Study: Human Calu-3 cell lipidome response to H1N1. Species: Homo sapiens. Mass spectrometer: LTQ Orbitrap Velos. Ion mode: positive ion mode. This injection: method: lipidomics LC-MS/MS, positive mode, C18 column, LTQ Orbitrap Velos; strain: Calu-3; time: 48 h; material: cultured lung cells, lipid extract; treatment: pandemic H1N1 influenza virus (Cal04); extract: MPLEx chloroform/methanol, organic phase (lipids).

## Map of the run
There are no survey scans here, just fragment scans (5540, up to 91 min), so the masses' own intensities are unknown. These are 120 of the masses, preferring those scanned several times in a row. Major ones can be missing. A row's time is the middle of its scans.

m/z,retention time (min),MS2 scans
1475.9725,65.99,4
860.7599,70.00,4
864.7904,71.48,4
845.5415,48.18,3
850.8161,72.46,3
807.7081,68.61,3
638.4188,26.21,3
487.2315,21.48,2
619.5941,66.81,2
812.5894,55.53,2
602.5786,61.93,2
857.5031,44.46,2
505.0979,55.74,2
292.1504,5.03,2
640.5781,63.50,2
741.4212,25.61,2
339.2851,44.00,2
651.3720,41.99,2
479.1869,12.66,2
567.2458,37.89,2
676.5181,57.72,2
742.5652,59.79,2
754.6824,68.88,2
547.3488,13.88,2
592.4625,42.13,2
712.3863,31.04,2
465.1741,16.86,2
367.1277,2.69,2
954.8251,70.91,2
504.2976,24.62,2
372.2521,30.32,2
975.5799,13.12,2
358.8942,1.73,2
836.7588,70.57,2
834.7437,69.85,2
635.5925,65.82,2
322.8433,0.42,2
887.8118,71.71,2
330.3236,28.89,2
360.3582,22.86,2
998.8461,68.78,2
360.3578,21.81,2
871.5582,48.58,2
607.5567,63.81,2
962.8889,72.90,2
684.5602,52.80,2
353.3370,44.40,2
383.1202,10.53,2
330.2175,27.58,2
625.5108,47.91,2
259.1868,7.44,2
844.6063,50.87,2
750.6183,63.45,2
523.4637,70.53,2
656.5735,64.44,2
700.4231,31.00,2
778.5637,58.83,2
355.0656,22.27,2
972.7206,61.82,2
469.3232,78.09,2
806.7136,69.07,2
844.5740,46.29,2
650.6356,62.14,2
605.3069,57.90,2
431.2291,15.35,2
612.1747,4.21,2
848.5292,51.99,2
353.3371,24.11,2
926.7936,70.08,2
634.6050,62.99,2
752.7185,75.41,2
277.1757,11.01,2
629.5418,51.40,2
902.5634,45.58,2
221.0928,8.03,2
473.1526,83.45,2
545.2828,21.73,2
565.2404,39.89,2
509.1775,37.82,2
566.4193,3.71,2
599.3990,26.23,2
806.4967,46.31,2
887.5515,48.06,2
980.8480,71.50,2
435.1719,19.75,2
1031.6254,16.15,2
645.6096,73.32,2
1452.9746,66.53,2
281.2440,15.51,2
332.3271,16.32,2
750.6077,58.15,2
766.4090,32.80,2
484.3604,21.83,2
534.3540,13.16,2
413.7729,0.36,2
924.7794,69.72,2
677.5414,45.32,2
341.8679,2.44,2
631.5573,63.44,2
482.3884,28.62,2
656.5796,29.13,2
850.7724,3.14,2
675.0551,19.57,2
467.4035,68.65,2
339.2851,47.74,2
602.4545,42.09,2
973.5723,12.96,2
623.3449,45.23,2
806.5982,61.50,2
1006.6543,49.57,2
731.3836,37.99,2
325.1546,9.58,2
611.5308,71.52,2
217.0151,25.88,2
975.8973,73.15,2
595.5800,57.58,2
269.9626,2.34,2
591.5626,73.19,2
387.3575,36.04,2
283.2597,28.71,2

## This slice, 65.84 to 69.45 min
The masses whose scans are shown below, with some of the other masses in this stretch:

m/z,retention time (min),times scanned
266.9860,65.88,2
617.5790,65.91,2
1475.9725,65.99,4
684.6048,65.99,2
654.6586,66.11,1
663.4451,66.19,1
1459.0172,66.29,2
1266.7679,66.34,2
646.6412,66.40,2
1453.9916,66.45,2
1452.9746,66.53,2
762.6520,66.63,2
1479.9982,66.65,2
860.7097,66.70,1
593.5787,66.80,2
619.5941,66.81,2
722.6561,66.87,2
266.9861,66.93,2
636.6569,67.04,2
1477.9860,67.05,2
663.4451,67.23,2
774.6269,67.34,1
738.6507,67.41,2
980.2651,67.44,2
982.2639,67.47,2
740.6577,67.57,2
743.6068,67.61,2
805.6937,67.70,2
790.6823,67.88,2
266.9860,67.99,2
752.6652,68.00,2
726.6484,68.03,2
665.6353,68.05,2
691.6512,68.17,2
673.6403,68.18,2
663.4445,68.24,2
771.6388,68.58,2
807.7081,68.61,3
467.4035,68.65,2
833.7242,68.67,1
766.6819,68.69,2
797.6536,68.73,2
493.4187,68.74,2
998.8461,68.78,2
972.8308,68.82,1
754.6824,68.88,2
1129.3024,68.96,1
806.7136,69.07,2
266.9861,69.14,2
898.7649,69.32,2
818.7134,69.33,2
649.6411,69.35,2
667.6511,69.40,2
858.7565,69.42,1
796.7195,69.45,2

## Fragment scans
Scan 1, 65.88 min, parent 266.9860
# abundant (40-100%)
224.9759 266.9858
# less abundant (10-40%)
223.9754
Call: Likely inorganic or metal-containing ion. Estimated probability 0.80.

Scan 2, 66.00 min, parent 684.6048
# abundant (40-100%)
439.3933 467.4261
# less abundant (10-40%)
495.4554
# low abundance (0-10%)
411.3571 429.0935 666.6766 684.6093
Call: Formula candidates: C43H78N3O3+, score 0.47.

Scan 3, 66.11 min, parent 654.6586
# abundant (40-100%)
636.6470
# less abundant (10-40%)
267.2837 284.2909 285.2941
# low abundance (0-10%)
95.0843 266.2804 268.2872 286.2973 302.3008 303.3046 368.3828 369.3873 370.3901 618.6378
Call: Formula candidates: C45H84NO+, score 0.18. Mass differences fit H2O to 636.6470.

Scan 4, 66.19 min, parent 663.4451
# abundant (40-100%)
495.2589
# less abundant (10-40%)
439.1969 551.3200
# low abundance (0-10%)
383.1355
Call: Formula candidates: C38H63O9+, score 0.39.

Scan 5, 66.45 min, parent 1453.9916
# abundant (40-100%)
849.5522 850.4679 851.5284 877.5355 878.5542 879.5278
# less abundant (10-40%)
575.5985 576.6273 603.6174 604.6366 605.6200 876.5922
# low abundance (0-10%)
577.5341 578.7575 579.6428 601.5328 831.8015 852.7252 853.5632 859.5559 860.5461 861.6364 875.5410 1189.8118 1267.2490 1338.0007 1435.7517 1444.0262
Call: Ion formula probably C79H146NaO17P2+. What was isolated is the M+2 isotope of that ion.

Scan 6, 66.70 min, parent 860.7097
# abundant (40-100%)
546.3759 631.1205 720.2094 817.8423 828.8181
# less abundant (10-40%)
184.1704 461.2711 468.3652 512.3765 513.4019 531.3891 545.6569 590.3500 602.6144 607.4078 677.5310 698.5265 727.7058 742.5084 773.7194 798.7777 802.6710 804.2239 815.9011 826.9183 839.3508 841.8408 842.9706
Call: Ion formula probably C49H99NO8P+. A better scan would help confirm this.

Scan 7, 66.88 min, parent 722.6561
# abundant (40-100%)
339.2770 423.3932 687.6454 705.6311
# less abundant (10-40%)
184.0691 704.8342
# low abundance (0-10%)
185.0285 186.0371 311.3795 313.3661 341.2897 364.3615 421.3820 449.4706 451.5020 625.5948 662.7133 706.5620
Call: Formula candidates: C47H84N3O2+, score 0.64. Under C47H84N3O2+: assigned product ions: 705.6311 C47H81N2O2+, 449.4706 C31H61O+, 423.3932 C26H51N2O2+. Mass differences fit NH3 to 705.6311.

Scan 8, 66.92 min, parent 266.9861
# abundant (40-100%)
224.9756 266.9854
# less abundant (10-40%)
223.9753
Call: Likely inorganic or metal-containing ion. Estimated probability 0.80.

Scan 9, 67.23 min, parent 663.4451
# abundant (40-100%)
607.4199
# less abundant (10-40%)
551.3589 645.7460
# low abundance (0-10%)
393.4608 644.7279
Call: Formula candidates: C38H63O9+, score 0.12.

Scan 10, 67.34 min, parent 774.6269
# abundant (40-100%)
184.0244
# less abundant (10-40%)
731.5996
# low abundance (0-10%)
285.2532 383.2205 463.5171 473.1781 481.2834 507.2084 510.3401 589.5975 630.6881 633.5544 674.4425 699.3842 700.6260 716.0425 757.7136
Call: Ion formula probably C44H87NO7P+. What was isolated is the M+2 isotope of that ion.

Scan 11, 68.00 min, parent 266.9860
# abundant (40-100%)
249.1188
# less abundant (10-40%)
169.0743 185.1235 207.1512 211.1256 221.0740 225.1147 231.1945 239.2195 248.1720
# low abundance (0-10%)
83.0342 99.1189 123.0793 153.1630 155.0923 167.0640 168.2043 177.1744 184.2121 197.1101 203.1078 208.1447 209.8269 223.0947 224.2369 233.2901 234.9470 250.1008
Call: Likely inorganic or metal-containing ion. A better scan would help confirm this. Estimated probability 0.78.

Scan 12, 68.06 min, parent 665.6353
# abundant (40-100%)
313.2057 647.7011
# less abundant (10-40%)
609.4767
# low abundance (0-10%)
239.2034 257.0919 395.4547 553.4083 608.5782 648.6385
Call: Likely inorganic or metal-containing ion. A better scan would help confirm this. Estimated probability 0.78.

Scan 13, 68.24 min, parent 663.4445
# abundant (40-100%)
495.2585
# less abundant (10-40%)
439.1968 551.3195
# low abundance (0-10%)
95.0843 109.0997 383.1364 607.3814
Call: Formula candidates: C38H63O9+, score 0.16.

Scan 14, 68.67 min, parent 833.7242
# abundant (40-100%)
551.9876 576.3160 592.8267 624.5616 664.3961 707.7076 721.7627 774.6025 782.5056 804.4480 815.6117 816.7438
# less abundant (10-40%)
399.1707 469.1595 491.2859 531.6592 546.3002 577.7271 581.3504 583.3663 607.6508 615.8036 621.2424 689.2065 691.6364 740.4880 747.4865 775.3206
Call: Ion formula probably C46H98N4O6P+. This ion alone may not settle the call.

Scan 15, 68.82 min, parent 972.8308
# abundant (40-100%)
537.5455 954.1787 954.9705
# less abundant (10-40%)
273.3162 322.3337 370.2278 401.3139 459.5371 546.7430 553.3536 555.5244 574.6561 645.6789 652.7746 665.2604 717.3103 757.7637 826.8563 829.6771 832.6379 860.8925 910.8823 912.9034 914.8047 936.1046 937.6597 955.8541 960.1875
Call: Ion formula probably C57H115NO8P+. A better scan would help confirm this.

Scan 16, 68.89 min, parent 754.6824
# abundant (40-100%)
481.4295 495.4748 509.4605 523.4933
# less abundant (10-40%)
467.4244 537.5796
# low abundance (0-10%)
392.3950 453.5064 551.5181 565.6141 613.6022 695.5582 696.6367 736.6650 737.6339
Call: Formula candidates: C48H88N3O3+, score 0.61. The first would be C48H87N3O3 as [M+H]+. Under C48H88N3O3+: fragments: 551.5181 C39H67O+, 495.4748 C32H63O3+, 467.4244 C33H55O+.

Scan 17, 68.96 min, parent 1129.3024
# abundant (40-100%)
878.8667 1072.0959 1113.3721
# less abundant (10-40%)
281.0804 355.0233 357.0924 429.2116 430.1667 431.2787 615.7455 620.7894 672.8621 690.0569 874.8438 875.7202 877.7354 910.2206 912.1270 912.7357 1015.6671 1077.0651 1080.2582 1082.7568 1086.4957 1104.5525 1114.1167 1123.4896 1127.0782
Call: Ion formula probably C52H57O28+. Some main peaks are unassigned, so the spectrum may be mixed.

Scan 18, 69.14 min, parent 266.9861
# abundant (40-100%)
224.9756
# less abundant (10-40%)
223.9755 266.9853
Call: Likely inorganic or metal-containing ion. Estimated probability 0.80.

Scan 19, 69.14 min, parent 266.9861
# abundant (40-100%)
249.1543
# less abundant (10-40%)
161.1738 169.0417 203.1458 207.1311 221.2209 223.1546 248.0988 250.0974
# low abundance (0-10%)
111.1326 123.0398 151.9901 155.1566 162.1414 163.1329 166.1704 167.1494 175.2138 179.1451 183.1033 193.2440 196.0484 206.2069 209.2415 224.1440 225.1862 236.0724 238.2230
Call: Likely inorganic or metal-containing ion. A better scan would help confirm this. Estimated probability 0.78.

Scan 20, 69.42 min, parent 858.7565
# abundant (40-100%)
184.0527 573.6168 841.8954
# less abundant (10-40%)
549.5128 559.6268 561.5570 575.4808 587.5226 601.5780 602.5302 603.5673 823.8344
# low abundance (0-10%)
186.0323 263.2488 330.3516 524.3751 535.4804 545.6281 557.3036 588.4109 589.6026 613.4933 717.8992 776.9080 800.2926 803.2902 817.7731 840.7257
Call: Ion formula probably C54H100NO6+.

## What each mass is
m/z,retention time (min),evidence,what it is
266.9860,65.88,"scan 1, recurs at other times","probably an inorganic or metal-containing ion (perhaps background, or a peak's tail)"
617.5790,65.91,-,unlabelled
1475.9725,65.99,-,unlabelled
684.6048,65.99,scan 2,unlabelled
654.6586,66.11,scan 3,unlabelled
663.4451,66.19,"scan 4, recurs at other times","unlabelled (perhaps background, or a peak's tail)"
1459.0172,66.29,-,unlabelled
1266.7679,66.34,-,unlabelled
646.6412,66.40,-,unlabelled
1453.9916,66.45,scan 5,perhaps an isotope peak of C79H146NaO17P2+
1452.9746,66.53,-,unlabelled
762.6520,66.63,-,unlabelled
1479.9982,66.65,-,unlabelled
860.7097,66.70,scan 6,tentatively C49H99NO8P+
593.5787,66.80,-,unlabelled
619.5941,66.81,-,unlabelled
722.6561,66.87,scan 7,unlabelled
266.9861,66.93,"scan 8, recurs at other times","probably an inorganic or metal-containing ion (perhaps background, or a peak's tail)"
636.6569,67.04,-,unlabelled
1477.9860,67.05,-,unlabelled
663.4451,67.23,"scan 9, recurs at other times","unlabelled (perhaps background, or a peak's tail)"
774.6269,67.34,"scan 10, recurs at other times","perhaps an isotope peak of C44H87NO7P+ (perhaps background, or a peak's tail)"
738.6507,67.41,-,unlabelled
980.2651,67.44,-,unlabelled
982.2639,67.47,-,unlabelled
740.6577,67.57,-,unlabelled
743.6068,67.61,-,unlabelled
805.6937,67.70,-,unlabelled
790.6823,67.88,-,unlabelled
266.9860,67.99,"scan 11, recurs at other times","probably an inorganic or metal-containing ion (perhaps background, or a peak's tail)"
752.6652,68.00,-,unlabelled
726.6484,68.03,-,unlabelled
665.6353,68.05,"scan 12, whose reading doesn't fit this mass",unlabelled
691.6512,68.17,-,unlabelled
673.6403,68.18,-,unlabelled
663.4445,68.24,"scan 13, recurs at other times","unlabelled (perhaps background, or a peak's tail)"
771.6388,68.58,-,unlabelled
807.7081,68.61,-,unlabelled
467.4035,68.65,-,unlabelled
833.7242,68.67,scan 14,tentatively C46H98N4O6P+
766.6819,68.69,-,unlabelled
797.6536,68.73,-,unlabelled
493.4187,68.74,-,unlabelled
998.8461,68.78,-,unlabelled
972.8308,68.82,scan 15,tentatively C57H115NO8P+
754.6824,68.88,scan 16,unlabelled
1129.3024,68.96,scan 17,tentatively C52H57O28+ (the spectrum may be mixed)
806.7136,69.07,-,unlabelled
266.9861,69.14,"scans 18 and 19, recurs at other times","probably an inorganic or metal-containing ion (perhaps background, or a peak's tail)"
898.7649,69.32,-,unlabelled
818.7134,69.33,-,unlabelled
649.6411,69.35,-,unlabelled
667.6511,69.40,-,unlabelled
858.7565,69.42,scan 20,tentatively C54H100NO6+
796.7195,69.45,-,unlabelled